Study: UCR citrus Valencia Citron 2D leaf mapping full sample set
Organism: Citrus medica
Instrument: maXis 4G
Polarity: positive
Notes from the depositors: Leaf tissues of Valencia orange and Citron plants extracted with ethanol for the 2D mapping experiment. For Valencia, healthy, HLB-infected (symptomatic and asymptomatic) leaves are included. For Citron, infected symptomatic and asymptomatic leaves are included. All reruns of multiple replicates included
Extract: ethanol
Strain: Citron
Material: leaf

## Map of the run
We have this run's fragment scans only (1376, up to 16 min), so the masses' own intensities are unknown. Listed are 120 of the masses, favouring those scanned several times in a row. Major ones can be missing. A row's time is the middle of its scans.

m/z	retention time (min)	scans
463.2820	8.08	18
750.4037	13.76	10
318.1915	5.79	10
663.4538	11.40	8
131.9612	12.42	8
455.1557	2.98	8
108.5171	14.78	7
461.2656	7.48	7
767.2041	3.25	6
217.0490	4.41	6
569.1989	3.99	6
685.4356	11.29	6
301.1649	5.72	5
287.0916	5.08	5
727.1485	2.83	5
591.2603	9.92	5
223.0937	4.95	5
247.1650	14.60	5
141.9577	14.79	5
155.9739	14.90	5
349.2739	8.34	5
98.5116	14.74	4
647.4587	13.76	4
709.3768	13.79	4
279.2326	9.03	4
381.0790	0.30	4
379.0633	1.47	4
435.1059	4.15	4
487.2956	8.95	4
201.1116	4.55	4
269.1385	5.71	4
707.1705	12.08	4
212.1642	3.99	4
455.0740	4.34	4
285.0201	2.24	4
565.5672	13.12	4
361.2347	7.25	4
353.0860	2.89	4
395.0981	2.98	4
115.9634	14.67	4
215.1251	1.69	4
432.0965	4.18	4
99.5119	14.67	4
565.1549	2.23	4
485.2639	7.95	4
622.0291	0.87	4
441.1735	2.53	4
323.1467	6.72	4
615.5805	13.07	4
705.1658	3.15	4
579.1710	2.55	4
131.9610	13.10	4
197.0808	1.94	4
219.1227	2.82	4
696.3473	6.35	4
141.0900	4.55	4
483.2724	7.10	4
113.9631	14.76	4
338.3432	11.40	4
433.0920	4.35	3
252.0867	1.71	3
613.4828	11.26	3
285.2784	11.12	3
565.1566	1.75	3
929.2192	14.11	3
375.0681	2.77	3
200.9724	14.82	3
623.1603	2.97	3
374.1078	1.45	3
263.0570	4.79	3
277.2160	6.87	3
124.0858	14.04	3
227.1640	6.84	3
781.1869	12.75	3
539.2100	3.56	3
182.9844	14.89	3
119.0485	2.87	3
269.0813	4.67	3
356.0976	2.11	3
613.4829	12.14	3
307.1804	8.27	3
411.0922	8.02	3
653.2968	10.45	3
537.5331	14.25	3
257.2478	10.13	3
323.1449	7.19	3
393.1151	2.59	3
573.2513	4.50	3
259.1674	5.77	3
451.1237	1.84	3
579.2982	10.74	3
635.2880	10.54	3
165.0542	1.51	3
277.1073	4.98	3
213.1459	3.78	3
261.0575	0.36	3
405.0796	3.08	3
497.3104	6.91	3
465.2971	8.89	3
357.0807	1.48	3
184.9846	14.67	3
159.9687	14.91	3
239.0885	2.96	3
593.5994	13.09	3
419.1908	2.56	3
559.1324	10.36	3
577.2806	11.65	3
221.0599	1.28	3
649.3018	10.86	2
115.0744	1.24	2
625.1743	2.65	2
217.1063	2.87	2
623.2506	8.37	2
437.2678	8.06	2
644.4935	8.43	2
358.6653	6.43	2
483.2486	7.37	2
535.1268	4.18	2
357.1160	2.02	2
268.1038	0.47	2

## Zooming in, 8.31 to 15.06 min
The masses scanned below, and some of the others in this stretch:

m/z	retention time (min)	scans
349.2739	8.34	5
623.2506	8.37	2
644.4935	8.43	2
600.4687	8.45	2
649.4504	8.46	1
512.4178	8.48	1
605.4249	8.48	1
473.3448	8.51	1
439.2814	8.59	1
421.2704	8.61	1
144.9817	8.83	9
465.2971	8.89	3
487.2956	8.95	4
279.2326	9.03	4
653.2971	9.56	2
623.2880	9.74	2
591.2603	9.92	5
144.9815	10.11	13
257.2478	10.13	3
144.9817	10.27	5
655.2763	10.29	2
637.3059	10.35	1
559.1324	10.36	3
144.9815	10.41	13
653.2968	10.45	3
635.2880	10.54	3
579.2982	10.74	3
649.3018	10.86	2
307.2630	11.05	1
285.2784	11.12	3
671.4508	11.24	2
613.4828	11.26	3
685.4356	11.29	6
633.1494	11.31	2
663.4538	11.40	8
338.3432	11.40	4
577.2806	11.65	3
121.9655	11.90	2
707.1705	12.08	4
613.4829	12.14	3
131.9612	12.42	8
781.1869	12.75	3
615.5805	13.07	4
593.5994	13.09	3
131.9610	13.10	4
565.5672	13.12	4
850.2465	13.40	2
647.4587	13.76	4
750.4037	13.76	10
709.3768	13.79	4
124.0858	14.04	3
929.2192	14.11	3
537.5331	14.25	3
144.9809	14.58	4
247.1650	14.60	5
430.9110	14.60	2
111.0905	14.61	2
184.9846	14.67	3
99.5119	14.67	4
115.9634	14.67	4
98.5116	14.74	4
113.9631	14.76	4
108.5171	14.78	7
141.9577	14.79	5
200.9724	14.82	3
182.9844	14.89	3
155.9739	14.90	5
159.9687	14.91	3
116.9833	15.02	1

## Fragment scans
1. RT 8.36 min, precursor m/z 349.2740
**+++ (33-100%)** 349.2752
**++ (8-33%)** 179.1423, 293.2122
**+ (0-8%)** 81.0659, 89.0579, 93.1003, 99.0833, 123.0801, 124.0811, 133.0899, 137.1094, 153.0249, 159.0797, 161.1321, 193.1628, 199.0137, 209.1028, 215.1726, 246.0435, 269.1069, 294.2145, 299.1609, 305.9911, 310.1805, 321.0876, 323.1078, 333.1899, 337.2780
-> Tentative composition C22H37O3+.
Peaks: 123.0801 C8H11O+; 159.0797 C11H11O+; 161.1321 C12H17+; 179.1423 C12H19O+; 293.2122 C18H29O3+ (C4H8 lost); 349.2752 C22H37O3+ (precursor)

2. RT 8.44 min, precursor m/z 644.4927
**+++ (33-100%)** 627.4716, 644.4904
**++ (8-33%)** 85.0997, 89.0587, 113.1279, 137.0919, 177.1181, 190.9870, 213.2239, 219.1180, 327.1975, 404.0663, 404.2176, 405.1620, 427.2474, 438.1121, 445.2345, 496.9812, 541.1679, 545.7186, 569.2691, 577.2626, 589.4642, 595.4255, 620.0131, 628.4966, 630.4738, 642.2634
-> Tentative composition C32H70NO11+. This scan alone may not settle the call.

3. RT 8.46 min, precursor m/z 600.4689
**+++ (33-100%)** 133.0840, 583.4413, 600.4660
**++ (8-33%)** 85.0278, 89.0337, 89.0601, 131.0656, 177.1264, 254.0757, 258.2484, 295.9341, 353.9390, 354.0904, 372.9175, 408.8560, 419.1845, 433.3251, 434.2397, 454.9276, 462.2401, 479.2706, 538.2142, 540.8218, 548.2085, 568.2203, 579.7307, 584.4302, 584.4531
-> Tentative composition C30H66NO10+. Much of the strong signal is not assigned to this ion.

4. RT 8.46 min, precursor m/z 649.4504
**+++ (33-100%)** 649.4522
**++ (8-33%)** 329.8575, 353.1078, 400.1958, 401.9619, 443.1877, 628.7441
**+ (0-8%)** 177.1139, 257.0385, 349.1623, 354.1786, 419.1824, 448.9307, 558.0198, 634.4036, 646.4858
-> Tentative composition C32H66NaO11+. This ion alone may not settle the call.

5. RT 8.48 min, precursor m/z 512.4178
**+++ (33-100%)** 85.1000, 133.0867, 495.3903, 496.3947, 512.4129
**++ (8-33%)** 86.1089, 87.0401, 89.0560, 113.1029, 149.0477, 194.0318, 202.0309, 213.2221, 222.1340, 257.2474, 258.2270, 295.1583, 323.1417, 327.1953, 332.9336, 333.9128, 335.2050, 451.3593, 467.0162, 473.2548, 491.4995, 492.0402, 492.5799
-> Tentative composition C26H58NO8+.

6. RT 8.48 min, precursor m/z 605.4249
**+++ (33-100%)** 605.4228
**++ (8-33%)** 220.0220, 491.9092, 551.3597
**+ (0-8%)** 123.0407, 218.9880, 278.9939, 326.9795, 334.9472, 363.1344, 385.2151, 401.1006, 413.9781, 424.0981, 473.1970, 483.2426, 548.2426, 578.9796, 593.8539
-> Tentative composition C30H62NaO10+. This ion alone may not settle the call.

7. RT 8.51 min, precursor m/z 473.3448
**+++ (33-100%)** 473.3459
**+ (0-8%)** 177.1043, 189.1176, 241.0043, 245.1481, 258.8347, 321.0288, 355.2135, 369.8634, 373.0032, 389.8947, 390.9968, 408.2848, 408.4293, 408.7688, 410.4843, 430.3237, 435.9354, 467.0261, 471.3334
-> The ion is C24H50NaO7+. This ion alone may not settle the call.

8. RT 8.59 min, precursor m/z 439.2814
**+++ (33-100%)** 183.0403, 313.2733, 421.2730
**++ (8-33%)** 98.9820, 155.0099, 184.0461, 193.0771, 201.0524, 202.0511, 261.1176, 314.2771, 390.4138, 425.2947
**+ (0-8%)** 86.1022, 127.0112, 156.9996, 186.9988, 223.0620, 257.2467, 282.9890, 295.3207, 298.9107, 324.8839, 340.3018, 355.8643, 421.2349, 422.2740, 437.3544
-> [M+H]+ of C21H43O7P; a weak lead is CCCCCCCCCCCCCCCC(=O)OCC(O)COP(=O)(O)OCC or something close to it. Class: Glycerophospholipids.
Peaks: 155.0099 C3H8O5P+; 183.0403 C5H12O5P+; 186.9988 C3H8O7P+; 257.2467 C16H33O2+; 313.2733 C19H37O3+; 421.2730 C21H42O6P+ (H2O lost)

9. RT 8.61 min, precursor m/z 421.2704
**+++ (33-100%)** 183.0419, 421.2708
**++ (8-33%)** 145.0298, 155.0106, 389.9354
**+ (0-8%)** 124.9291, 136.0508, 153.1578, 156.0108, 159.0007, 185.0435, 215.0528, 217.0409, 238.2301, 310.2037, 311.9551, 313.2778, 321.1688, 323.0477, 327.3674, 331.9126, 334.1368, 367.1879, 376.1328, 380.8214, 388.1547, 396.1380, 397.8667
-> Elutes with scan 8, and together they fit one molecule, C21H43O7P, as [M+H]+ there and [M+H-H2O]+ here. That would make the ion C21H42O6P+.
Peaks: 155.0106 C3H8O5P+; 183.0419 C5H12O5P+; 421.2708 C21H42O6P+ (precursor)

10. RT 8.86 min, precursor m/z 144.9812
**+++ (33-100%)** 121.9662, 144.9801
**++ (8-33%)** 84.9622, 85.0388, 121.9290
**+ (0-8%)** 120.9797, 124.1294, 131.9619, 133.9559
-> Tentative composition C2H7ClO3P+. This scan alone may not settle the call. Much of the strong signal is not assigned to this ion.

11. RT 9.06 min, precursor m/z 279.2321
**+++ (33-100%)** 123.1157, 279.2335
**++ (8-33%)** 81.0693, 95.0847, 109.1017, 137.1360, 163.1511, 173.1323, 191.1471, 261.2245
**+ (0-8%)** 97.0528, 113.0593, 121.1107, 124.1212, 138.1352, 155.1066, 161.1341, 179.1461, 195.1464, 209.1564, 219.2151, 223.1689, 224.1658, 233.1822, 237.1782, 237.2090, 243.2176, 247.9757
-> The ion is C18H31O2+.
Peaks: 81.0693 C6H9+; 95.0847 C7H11+; 109.1017 C8H13+; 113.0593 C6H9O2+; 123.1157 C9H15+; 155.1066 C9H15O2+; 223.1689 C14H23O2+ (C4H8 lost); 279.2335 C18H31O2+ (precursor)

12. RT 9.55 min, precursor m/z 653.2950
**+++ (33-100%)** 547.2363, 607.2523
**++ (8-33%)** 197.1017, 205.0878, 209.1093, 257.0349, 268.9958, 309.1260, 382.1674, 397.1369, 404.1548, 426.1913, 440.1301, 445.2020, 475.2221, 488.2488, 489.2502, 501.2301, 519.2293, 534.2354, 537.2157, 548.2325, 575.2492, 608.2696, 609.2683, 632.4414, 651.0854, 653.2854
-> Tentative composition C37H41N4O7+. This scan alone may not settle the call.
Peaks: 309.1260 C23H17O+; 397.1369 C21H21N2O6+; 426.1913 C24H28NO6+; 534.2354 C33H32N3O4+; 547.2363 C33H31N4O4+; 575.2492 C31H35N4O7+ (C6H6 lost); 607.2523 C35H35N4O6+ (C2H6O lost); 608.2696 C36H38N3O6+ (CH3NO lost); 609.2683 C35H37N4O6+ (C2H4O lost)

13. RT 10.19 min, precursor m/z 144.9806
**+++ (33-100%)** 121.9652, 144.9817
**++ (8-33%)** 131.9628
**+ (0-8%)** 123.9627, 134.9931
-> Likely inorganic or metal-containing ion.

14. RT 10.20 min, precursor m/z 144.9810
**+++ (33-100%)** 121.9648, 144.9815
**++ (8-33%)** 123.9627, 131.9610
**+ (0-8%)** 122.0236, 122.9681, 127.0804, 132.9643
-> Likely inorganic or metal-containing ion.

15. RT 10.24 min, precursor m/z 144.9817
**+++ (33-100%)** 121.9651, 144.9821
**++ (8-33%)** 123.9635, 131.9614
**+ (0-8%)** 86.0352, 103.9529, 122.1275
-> Likely inorganic or metal-containing ion.

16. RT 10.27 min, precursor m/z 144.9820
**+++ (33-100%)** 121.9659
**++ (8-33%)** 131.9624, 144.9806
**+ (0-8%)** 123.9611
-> Likely inorganic or metal-containing ion.

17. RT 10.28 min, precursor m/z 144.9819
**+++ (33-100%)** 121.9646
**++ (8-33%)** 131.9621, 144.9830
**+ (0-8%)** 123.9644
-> Likely inorganic or metal-containing ion.

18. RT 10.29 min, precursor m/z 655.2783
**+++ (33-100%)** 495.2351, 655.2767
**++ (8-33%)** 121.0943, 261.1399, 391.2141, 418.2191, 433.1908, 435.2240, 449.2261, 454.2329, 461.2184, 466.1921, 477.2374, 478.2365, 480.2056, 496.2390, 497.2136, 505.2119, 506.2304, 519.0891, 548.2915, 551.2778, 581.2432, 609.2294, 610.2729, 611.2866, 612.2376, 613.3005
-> Precursor loses CO2 to 611.2866. Formula: undetermined. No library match.

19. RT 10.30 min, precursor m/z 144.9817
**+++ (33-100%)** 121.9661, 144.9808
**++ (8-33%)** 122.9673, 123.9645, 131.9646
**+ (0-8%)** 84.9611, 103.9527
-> Likely inorganic or metal-containing ion.

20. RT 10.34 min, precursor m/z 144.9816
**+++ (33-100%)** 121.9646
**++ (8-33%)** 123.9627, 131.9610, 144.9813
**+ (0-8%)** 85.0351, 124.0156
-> Likely inorganic or metal-containing ion.

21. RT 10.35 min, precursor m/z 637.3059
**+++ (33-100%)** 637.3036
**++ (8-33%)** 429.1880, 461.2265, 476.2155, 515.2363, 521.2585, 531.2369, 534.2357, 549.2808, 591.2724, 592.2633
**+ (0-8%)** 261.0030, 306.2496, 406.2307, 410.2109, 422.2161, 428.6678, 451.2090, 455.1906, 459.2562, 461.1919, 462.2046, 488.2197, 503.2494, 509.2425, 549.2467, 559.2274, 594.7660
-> Tentative composition C37H41N4O6+. This scan alone may not settle the call.
Peaks: 406.2307 C21H32N3O5+; 410.2109 C28H28NO2+; 455.1906 C23H27N4O6+; 476.2155 C27H30N3O5+; 503.2494 C30H35N2O5+; 509.2425 C32H33N2O4+; 531.2369 C33H31N4O3+; 534.2357 C33H32N3O4+; 549.2467 C33H33N4O4+ (C4H8O2 lost); 637.3036 C37H41N4O6+ (precursor)
Possible structures for C37H40N4O6 [M+H]+ (probability): C=Cc1c2[nH]c(c1C)C=C1NC(=C3c4[nH]c(c(C)c4C(=O)C3C(=O)OC)C=c3[nH]c(c(C=O)c3CC)=C2)C(CCC(=O)OCC)C1C 0.13; CCOC(=O)C=Cc1c(C)c2cc3cc(C)c(cc4nc(cc5nc(cc1[nH]2)C(C)=C5CCC(=O)OC)C(CCC(=O)OC)=C4C)[nH]3 0.07; CCOC(=O)C=Cc1c(C)c2cc3nc(cc4nc(cc5cc(C)c(cc1[nH]2)[nH]5)C(C)=C4CCC(=O)OC)C(CCC(=O)OC)=C3C 0.06; something else 0.74

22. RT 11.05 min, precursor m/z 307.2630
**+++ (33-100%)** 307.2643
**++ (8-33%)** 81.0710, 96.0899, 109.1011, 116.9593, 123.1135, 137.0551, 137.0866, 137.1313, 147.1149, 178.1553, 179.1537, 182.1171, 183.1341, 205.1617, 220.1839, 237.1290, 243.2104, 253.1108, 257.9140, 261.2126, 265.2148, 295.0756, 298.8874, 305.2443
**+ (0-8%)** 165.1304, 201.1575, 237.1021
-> The ion is C20H35O2+.

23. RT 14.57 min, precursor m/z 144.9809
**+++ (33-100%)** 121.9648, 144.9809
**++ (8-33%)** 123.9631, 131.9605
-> Likely inorganic or metal-containing ion.

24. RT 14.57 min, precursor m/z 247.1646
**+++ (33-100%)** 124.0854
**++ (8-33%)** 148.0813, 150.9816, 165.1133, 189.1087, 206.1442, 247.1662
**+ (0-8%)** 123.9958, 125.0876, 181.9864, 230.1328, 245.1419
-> The ion is C12H19N6+. This scan alone may not settle the call.
Peaks: 124.0854 C6H10N3+; 165.1133 C8H13N4+ (C4H6N2 lost); 247.1662 C12H19N6+ (precursor)

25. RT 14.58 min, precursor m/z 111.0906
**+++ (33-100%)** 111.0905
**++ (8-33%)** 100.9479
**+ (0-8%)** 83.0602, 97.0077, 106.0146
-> The ion is C6H11N2+. This scan alone may not settle the call.

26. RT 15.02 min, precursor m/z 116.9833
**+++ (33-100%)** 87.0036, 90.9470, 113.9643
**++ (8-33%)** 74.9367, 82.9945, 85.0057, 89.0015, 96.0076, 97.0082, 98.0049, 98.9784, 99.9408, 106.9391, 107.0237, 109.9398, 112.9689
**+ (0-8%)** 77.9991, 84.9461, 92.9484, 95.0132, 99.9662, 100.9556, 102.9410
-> Precursor loses C3H6 to 74.9367. Formula: undetermined. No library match.

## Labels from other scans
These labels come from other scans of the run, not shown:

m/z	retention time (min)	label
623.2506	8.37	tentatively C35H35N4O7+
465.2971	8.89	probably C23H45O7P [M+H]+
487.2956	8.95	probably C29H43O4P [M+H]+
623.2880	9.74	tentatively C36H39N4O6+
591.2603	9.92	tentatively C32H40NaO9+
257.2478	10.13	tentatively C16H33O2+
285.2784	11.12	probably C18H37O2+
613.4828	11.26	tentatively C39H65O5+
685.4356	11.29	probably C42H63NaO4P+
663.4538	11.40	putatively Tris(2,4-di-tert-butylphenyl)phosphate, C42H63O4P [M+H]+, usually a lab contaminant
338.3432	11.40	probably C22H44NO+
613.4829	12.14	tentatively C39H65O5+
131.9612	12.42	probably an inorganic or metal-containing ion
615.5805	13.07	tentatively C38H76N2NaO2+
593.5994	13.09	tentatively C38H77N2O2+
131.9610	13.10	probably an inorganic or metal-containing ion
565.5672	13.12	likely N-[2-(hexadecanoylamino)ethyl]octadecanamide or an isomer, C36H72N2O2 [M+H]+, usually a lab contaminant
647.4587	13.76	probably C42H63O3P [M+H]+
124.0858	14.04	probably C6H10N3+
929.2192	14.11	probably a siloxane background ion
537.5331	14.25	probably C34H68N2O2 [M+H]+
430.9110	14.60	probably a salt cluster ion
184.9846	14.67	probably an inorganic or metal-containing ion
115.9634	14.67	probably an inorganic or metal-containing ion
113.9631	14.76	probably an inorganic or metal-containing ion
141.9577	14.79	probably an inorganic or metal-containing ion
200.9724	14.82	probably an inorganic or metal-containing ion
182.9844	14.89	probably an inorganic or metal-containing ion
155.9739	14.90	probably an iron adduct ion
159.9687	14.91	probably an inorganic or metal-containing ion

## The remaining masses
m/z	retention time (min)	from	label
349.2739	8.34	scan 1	tentatively C22H37O3+
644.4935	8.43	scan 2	tentatively C32H70NO11+
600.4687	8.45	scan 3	tentatively C30H66NO10+ (the spectrum may be mixed)
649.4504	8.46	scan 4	tentatively C32H66NaO11+
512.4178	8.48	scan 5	tentatively C26H58NO8+
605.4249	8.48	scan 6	tentatively C30H62NaO10+
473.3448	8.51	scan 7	probably C24H50NaO7+
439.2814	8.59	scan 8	tentatively CCCCCCCCCCCCCCCC(=O)OCC(O)COP(=O)(O)OCC or an isomer, C21H43O7P [M+H]+
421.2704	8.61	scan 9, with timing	probably [M+H-H2O]+ of the molecule that gives 439.2814 (tentatively CCCCCCCCCCCCCCCC(=O)OCC(O)COP(=O)(O)OCC or an isomer)
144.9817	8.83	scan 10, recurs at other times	tentatively C2H7ClO3P+ (the spectrum may be mixed) (perhaps background, or a peak's tail)
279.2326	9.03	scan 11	C18H31O2+
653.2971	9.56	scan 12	tentatively C37H41N4O7+
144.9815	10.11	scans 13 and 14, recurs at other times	probably an inorganic or metal-containing ion (perhaps background, or a peak's tail)
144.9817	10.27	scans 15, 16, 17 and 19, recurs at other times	probably an inorganic or metal-containing ion (perhaps background, or a peak's tail)
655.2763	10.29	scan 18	no label
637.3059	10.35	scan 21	tentatively C37H41N4O6+
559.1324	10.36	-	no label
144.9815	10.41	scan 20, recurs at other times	probably an inorganic or metal-containing ion (perhaps background, or a peak's tail)
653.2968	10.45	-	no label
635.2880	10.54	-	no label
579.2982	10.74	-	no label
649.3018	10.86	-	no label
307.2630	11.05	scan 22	probably C20H35O2+
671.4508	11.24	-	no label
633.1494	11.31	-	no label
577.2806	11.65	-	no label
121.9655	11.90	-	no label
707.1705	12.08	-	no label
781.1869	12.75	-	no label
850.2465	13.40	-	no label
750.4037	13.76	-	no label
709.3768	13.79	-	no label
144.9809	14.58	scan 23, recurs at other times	probably an inorganic or metal-containing ion (perhaps background, or a peak's tail)
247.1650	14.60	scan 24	probably C12H19N6+
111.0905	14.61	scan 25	probably C6H11N2+
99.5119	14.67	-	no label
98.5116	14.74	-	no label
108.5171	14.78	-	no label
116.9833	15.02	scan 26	no label

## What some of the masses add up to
- At 8.59 min, 2 masses probably come from one molecule, tentatively CCCCCCCCCCCCCCCC(=O)OCC(O)COP(=O)(O)OCC or an isomer (C21H43O7P): 439.2814 [M+H]+ and 421.2704 [M+H-H2O]+.